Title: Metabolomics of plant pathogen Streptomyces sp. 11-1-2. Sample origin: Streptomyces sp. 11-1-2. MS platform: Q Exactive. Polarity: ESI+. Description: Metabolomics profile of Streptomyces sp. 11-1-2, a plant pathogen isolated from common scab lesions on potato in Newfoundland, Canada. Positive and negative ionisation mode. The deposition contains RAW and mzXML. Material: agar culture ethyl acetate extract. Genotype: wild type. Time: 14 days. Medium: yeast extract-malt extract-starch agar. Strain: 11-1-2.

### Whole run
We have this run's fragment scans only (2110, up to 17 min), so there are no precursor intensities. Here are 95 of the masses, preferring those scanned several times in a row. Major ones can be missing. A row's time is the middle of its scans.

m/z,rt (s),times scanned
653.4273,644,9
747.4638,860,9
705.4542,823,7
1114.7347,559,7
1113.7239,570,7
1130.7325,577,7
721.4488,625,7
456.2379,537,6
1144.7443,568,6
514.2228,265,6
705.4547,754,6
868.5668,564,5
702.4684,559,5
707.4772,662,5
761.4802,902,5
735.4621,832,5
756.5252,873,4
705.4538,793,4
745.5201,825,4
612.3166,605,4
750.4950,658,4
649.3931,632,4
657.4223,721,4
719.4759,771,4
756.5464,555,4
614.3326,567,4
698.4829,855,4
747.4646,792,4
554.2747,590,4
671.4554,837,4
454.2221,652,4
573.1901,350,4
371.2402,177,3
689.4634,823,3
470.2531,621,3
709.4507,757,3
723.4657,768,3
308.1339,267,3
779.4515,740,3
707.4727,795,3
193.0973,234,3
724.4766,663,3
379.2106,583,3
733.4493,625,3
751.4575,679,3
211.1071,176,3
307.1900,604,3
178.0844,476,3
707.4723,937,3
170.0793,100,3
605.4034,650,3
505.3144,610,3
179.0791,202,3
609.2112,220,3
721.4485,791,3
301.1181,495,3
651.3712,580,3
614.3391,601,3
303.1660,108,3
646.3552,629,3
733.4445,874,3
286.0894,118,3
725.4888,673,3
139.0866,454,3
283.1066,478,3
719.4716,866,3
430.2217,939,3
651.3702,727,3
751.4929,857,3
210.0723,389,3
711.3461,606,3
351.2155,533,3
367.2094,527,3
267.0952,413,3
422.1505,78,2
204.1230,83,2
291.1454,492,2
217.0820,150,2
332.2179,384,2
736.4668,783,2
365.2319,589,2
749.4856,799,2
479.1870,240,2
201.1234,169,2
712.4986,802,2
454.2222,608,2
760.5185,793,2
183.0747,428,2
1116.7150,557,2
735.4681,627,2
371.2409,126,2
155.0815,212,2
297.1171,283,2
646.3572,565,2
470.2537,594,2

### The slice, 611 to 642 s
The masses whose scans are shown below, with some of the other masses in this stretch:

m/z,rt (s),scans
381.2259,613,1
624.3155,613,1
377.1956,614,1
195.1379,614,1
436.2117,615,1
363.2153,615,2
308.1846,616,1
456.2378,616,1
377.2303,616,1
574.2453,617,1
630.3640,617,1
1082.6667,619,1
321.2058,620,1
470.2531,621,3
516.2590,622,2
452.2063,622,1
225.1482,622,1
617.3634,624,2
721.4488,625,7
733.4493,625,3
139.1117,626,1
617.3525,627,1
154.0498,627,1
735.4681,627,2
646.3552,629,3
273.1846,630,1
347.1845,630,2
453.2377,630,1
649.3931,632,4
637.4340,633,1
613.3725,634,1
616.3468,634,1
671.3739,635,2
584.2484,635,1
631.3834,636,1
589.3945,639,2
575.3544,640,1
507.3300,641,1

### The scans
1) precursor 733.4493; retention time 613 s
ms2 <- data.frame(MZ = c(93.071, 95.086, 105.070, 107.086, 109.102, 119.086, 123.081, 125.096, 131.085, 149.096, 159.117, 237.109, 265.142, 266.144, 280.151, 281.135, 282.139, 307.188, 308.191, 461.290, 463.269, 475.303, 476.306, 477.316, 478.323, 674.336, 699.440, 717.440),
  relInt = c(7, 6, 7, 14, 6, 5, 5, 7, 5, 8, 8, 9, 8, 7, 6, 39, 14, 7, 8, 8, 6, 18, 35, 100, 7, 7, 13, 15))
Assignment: C39H66NaO11+; most likely C39H66O11 as [M+Na]+. No structure assigned.

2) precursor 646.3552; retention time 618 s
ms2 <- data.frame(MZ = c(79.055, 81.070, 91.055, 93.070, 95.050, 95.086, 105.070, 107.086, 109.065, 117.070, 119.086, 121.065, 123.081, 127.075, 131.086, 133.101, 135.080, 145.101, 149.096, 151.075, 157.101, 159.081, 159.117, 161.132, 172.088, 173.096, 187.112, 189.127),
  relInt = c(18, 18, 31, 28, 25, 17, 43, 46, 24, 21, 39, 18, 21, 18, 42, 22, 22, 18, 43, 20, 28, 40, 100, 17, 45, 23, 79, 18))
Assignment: Fragments with one fitting formula: 161.132 C12H17+, 159.117 C12H15+, 157.101 C12H13+, 149.096 C10H13O+, 145.101 C11H13+, 135.080 C9H11O+, 133.101 C10H13+, 131.086 C10H11+, 127.075 C7H11O2+, 123.081 C8H11O+, 121.065 C8H9O+, 119.086 C9H11+, 117.070 C9H9+, 109.065 C7H9O+, 107.086 C8H11+, 105.070 C8H9+, 95.086 C7H11+, 95.050 C6H7O+, 93.070 C7H9+, 91.055 C7H7+, 81.070 C6H9+, 79.055 C6H7+. Commonly read as 91.055 (benzyl or tropylium), though other structures fit.

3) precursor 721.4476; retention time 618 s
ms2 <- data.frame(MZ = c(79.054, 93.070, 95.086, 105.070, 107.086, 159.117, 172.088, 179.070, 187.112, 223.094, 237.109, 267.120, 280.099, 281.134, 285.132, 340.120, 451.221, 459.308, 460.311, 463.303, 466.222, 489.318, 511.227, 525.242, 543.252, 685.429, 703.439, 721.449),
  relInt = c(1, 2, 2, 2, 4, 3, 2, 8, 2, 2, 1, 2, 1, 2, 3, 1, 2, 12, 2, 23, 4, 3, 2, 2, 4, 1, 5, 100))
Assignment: Losses from the precursor: H2O to 703.439. Fragments with one fitting formula: 159.117 C12H15+, 107.086 C8H11+, 105.070 C8H9+, 95.086 C7H11+, 93.070 C7H9+, 79.054 C6H7+.

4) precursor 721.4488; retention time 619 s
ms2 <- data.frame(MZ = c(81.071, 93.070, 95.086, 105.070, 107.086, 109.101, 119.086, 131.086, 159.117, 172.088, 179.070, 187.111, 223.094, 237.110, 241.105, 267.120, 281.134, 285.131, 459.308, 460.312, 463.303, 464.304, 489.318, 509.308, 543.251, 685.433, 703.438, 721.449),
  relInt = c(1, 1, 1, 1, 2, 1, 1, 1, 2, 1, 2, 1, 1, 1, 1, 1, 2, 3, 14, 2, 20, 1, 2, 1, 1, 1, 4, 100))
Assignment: Losses from the precursor: H2O to 703.438. Fragments with one fitting formula: 159.117 C12H15+, 107.086 C8H11+, 105.070 C8H9+, 95.086 C7H11+.

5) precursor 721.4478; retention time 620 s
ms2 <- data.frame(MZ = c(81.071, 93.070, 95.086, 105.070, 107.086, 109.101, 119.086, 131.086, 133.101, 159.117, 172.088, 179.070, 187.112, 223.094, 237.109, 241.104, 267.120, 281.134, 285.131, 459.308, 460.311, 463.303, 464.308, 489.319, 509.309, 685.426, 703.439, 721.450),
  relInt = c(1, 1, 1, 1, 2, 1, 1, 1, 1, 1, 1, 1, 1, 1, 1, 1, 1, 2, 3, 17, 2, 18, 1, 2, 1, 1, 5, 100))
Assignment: Losses from the precursor: H2O to 703.439. Fragments with one fitting formula: 159.117 C12H15+, 107.086 C8H11+, 95.086 C7H11+.

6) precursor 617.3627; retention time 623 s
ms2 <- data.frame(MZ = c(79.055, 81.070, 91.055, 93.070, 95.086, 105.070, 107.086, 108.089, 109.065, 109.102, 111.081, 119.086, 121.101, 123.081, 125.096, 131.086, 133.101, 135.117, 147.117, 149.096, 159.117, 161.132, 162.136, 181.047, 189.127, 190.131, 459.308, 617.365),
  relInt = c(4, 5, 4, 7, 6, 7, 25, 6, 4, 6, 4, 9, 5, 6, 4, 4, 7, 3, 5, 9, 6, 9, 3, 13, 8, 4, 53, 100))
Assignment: Fragments with one fitting formula: 161.132 C12H17+, 159.117 C12H15+, 149.096 C10H13O+, 147.117 C11H15+, 135.117 C10H15+, 133.101 C10H13+, 131.086 C10H11+, 125.096 C8H13O+, 123.081 C8H11O+, 121.101 C9H13+, 119.086 C9H11+, 111.081 C7H11O+, 109.102 C8H13+, 109.065 C7H9O+, 107.086 C8H11+, 105.070 C8H9+, 95.086 C7H11+, 93.070 C7H9+, 91.055 C7H7+, 81.070 C6H9+, 79.055 C6H7+.

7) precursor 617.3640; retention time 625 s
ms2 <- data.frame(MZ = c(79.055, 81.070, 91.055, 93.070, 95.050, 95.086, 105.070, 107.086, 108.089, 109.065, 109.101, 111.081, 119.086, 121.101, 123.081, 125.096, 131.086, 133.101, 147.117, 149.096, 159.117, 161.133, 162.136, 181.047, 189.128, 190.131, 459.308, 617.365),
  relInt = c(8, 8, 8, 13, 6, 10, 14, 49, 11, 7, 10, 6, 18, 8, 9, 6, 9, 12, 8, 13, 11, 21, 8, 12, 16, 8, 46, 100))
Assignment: Tentative formulas, best first: C30H53N2O11+ 0.76. Top candidate: [M+H]+ of C30H52N2O11. Under C30H53N2O11+: fragment formulas: 459.308 C23H43N2O7+, 189.128 C13H17O+, 161.133 C12H17+, 159.117 C12H15+, 149.096 C10H13O+, 147.117 C11H15+, 133.101 C10H13+, 131.086 C10H11+, 125.096 C8H13O+, 123.081 C8H11O+, 121.101 C9H13+, 119.086 C9H11+, 111.081 C7H11O+, 109.101 C8H13+, 109.065 C7H9O+, 107.086 C8H11+, 105.070 C8H9+, 95.086 C7H11+, 95.050 C6H7O+, 93.070 C7H9+, 91.055 C7H7+, 81.070 C6H9+, 79.055 C6H7+.

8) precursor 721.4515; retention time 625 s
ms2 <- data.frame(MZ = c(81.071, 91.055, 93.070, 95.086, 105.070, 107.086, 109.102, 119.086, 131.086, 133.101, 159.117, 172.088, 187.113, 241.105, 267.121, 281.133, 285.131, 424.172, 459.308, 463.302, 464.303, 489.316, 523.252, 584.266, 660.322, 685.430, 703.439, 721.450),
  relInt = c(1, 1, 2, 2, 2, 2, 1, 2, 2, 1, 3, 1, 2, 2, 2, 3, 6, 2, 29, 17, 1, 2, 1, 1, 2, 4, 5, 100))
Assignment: Fragments with one fitting formula: 159.117 C12H15+, 131.086 C10H11+, 119.086 C9H11+, 107.086 C8H11+, 105.070 C8H9+, 95.086 C7H11+, 93.070 C7H9+.

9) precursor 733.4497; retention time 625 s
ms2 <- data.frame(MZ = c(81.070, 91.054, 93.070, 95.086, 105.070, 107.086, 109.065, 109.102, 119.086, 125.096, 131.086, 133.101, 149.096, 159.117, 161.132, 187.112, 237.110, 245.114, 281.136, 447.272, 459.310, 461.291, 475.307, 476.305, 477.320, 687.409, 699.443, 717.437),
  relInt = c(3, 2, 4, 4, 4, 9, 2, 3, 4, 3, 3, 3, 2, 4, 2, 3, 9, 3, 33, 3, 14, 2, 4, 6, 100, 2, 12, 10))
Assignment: C39H66NaO11+; most likely C39H66O11 as [M+Na]+. No structure assigned.
Peaks:
m/z 107.086 C8H11+
m/z 237.110 C11H18NaO4+
m/z 281.136 C13H22NaO5+
m/z 459.310 C28H43O5+
m/z 475.307 C28H43O6+
m/z 477.320 C26H46NaO6+

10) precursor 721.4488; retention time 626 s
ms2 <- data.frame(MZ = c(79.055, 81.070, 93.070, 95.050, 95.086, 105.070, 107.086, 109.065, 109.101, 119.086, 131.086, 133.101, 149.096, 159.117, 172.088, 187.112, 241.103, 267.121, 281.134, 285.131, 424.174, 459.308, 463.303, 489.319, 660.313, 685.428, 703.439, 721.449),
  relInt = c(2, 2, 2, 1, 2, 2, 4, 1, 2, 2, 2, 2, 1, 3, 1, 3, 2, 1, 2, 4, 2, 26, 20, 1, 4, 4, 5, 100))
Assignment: Losses from the precursor: H2O to 703.439, 2 H2O to 685.428. Tentative formulas, best first: C35H65N2O13+ 0.57. Under C35H65N2O13+: assigned ions: 703.439 C35H63N2O12+, 685.428 C35H61N2O11+, 489.319 C24H45N2O8+, 463.303 C22H43N2O8+, 459.308 C23H43N2O7+, 281.134 C10H21N2O7+, 241.103 C7H17N2O7+, 187.112 C13H15O+, 159.117 C12H15+, 149.096 C10H13O+, 133.101 C10H13+, 131.086 C10H11+, 119.086 C9H11+, 109.101 C8H13+, 109.065 C7H9O+, 107.086 C8H11+, 105.070 C8H9+, 95.086 C7H11+, 95.050 C6H7O+, 93.070 C7H9+, 81.070 C6H9+, 79.055 C6H7+.

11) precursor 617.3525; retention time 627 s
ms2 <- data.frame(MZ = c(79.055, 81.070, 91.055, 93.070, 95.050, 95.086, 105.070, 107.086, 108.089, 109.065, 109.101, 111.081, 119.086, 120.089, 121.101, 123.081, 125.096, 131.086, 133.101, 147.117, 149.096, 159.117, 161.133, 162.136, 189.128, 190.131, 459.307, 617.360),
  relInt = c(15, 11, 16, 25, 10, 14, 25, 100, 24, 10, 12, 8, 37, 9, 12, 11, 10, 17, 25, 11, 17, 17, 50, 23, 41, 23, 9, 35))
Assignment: Tentative formulas, best first: C31H53O12+ 0.52. Top candidate: [M+H]+ of C31H52O12. Under C31H53O12+: fragment formulas: 189.128 C13H17O+, 161.133 C12H17+, 159.117 C12H15+, 149.096 C10H13O+, 147.117 C11H15+, 133.101 C10H13+, 131.086 C10H11+, 125.096 C8H13O+, 123.081 C8H11O+, 121.101 C9H13+, 119.086 C9H11+, 111.081 C7H11O+, 109.101 C8H13+, 109.065 C7H9O+, 107.086 C8H11+, 105.070 C8H9+, 95.086 C7H11+, 95.050 C6H7O+, 93.070 C7H9+, 91.055 C7H7+, 81.070 C6H9+, 79.055 C6H7+.

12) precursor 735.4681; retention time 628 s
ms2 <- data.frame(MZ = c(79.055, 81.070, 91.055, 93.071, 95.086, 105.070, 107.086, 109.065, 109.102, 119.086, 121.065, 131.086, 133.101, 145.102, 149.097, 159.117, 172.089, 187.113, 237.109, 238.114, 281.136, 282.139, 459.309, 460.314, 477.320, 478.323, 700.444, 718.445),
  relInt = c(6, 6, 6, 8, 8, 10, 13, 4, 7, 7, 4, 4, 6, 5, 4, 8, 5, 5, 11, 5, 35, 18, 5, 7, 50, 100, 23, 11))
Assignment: Fragments with one fitting formula: 159.117 C12H15+, 133.101 C10H13+, 119.086 C9H11+, 109.102 C8H13+, 107.086 C8H11+, 105.070 C8H9+, 95.086 C7H11+, 91.055 C7H7+, 81.070 C6H9+, 79.055 C6H7+.

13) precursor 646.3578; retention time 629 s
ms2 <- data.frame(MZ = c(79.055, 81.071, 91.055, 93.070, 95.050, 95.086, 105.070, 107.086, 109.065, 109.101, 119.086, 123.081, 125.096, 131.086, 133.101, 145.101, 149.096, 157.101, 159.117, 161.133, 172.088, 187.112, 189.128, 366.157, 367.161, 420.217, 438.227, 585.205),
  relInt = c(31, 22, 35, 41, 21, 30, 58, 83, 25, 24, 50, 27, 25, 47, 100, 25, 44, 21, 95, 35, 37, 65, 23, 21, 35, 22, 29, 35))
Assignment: Tentative formulas, best first: C35H52NO10+ 0.57. Top candidate: [M+NH4]+ of C35H48O10. Under C35H52NO10+: fragment formulas: 438.227 C26H32NO5+, 367.161 C15H27O10+, 189.128 C13H17O+, 187.112 C13H15O+, 161.133 C12H17+, 159.117 C12H15+, 157.101 C12H13+, 149.096 C10H13O+, 145.101 C11H13+, 133.101 C10H13+, 131.086 C10H11+, 125.096 C8H13O+, 123.081 C8H11O+, 119.086 C9H11+, 109.101 C8H13+, 109.065 C7H9O+, 107.086 C8H11+, 105.070 C8H9+, 95.086 C7H11+, 95.050 C6H7O+, 93.070 C7H9+, 91.055 C7H7+, 81.071 C6H9+, 79.055 C6H7+.

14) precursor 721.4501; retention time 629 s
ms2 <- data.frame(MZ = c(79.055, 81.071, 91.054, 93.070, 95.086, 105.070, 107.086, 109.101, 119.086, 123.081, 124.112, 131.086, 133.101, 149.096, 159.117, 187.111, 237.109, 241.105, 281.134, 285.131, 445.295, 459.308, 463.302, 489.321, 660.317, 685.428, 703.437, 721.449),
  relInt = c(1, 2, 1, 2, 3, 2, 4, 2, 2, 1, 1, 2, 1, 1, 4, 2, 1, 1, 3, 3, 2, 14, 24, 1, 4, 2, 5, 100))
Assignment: Fragments with one fitting formula: 159.117 C12H15+, 149.096 C10H13O+, 133.101 C10H13+, 131.086 C10H11+, 124.112 C8H14N+, 123.081 C8H11O+, 119.086 C9H11+, 109.101 C8H13+, 107.086 C8H11+, 105.070 C8H9+, 95.086 C7H11+, 93.070 C7H9+, 91.054 C7H7+, 79.055 C6H7+.

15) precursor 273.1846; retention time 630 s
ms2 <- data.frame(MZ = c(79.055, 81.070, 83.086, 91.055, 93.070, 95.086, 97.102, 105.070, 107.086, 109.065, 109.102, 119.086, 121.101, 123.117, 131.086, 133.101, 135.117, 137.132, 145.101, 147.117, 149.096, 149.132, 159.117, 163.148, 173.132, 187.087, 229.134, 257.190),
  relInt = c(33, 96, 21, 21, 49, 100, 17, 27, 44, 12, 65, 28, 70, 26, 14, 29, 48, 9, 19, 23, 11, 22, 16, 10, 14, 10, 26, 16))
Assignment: Ion formula C18H25O2+; adduct and structure open.
Peaks:
m/z 79.055 C6H7+
m/z 81.070 C6H9+
m/z 83.086 C6H11+
m/z 91.055 C7H7+
m/z 93.070 C7H9+
m/z 95.086 C7H11+
m/z 97.102 C7H13+
m/z 105.070 C8H9+
m/z 107.086 C8H11+
m/z 109.065 C7H9O+
m/z 109.102 C8H13+
m/z 119.086 C9H11+
m/z 121.101 C9H13+
m/z 123.117 C9H15+
m/z 131.086 C10H11+
m/z 133.101 C10H13+
m/z 135.117 C10H15+
m/z 137.132 C10H17+
m/z 145.101 C11H13+
m/z 147.117 C11H15+
m/z 149.096 C10H13O+
m/z 149.132 C11H17+
m/z 159.117 C12H15+
m/z 163.148 C12H19+
m/z 173.132 C13H17+

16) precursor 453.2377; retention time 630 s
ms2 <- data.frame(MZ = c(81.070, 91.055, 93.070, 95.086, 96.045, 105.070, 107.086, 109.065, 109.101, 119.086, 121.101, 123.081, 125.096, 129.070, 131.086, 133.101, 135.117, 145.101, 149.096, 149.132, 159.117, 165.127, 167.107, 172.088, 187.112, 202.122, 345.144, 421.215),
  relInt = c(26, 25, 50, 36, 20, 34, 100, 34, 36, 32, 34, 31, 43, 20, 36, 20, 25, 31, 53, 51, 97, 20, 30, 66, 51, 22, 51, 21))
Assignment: Tentative composition C26H33N2O5+. This scan alone may not settle the call.
Peaks:
m/z 81.070 C6H9+
m/z 91.055 C7H7+
m/z 93.070 C7H9+
m/z 95.086 C7H11+
m/z 96.045 C5H6NO+
m/z 105.070 C8H9+
m/z 107.086 C8H11+
m/z 109.065 C7H9O+
m/z 109.101 C8H13+
m/z 119.086 C9H11+
m/z 121.101 C9H13+
m/z 123.081 C8H11O+
m/z 125.096 C8H13O+
m/z 129.070 C10H9+
m/z 131.086 C10H11+
m/z 133.101 C10H13+
m/z 135.117 C10H15+
m/z 145.101 C11H13+
m/z 149.096 C10H13O+
m/z 149.132 C11H17+
m/z 159.117 C12H15+
m/z 165.127 C11H17O+
m/z 167.107 C10H15O2+
m/z 172.088 C12H12O+•
m/z 187.112 C13H15O+
m/z 202.122 C13H16NO+
m/z 345.144 C18H21N2O5+

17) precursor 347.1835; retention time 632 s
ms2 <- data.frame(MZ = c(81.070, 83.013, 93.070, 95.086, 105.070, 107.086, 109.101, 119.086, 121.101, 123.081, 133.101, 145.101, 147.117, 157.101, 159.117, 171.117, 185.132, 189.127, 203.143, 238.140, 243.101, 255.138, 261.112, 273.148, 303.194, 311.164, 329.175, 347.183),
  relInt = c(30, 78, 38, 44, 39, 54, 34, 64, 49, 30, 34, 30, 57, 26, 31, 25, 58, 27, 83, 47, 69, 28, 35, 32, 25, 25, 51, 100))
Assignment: Losses from the precursor: H2O to 329.175, CO2 to 303.194. Fragments with one fitting formula: 171.117 C13H15+, 159.117 C12H15+, 157.101 C12H13+, 147.117 C11H15+, 145.101 C11H13+, 133.101 C10H13+, 123.081 C8H11O+, 121.101 C9H13+, 119.086 C9H11+, 109.101 C8H13+, 107.086 C8H11+, 105.070 C8H9+, 95.086 C7H11+, 93.070 C7H9+, 83.013 C4H3O2+, 81.070 C6H9+.

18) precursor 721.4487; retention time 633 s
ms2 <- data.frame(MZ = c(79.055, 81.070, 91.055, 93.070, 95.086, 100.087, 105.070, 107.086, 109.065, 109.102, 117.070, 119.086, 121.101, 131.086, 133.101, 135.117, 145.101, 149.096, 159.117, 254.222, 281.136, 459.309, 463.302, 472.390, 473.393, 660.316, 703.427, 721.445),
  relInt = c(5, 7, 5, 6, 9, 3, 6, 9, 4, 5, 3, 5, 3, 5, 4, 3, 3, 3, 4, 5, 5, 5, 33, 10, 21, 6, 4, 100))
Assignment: Fragments with one fitting formula: 159.117 C12H15+, 149.096 C10H13O+, 145.101 C11H13+, 135.117 C10H15+, 133.101 C10H13+, 131.086 C10H11+, 121.101 C9H13+, 119.086 C9H11+, 117.070 C9H9+, 109.102 C8H13+, 109.065 C7H9O+, 107.086 C8H11+, 105.070 C8H9+, 100.087 C4H10N3+, 95.086 C7H11+, 93.070 C7H9+, 91.055 C7H7+, 79.055 C6H7+. Commonly read as 91.055 (benzyl or tropylium), though other structures fit.

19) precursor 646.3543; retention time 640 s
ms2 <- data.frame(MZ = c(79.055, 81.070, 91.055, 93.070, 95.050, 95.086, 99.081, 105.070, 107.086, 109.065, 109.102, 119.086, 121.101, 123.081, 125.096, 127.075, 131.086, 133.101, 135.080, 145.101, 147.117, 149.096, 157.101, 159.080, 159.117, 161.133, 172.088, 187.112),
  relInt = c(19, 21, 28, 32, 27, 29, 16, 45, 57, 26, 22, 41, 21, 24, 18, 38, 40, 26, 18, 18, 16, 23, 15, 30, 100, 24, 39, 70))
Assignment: Fragments with one fitting formula: 161.133 C12H17+, 159.117 C12H15+, 159.080 C11H11O+, 157.101 C12H13+, 149.096 C10H13O+, 147.117 C11H15+, 145.101 C11H13+, 135.080 C9H11O+, 133.101 C10H13+, 131.086 C10H11+, 127.075 C7H11O2+, 125.096 C8H13O+, 123.081 C8H11O+, 121.101 C9H13+, 119.086 C9H11+, 109.102 C8H13+, 109.065 C7H9O+, 107.086 C8H11+, 105.070 C8H9+, 99.081 C6H11O+, 95.086 C7H11+, 95.050 C6H7O+, 93.070 C7H9+, 91.055 C7H7+, 81.070 C6H9+. Commonly read as 91.055 (benzyl or tropylium), though other structures fit. Tentative formulas, best first: C30H52N3O12+ 0.12.

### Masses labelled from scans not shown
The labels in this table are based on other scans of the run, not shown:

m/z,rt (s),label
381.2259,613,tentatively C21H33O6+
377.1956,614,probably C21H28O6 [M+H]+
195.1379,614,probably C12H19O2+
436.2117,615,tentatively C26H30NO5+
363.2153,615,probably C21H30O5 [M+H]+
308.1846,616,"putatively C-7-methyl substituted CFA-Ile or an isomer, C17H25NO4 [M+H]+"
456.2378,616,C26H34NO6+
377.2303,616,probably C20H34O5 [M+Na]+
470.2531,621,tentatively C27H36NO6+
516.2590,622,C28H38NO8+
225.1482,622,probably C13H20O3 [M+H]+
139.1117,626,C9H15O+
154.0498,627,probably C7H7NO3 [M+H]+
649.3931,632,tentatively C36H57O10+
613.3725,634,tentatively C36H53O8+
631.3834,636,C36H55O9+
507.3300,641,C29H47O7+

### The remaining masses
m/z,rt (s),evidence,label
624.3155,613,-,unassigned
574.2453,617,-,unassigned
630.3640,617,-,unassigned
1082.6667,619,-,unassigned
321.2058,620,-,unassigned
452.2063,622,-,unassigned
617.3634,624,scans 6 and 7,unassigned
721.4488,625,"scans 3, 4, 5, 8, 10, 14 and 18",unassigned
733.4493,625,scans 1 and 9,probably C39H66O11 [M+Na]+
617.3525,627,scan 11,unassigned
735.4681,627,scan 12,unassigned
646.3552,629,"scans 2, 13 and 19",unassigned
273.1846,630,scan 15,C18H25O2+
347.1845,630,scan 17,unassigned
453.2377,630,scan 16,tentatively C26H33N2O5+
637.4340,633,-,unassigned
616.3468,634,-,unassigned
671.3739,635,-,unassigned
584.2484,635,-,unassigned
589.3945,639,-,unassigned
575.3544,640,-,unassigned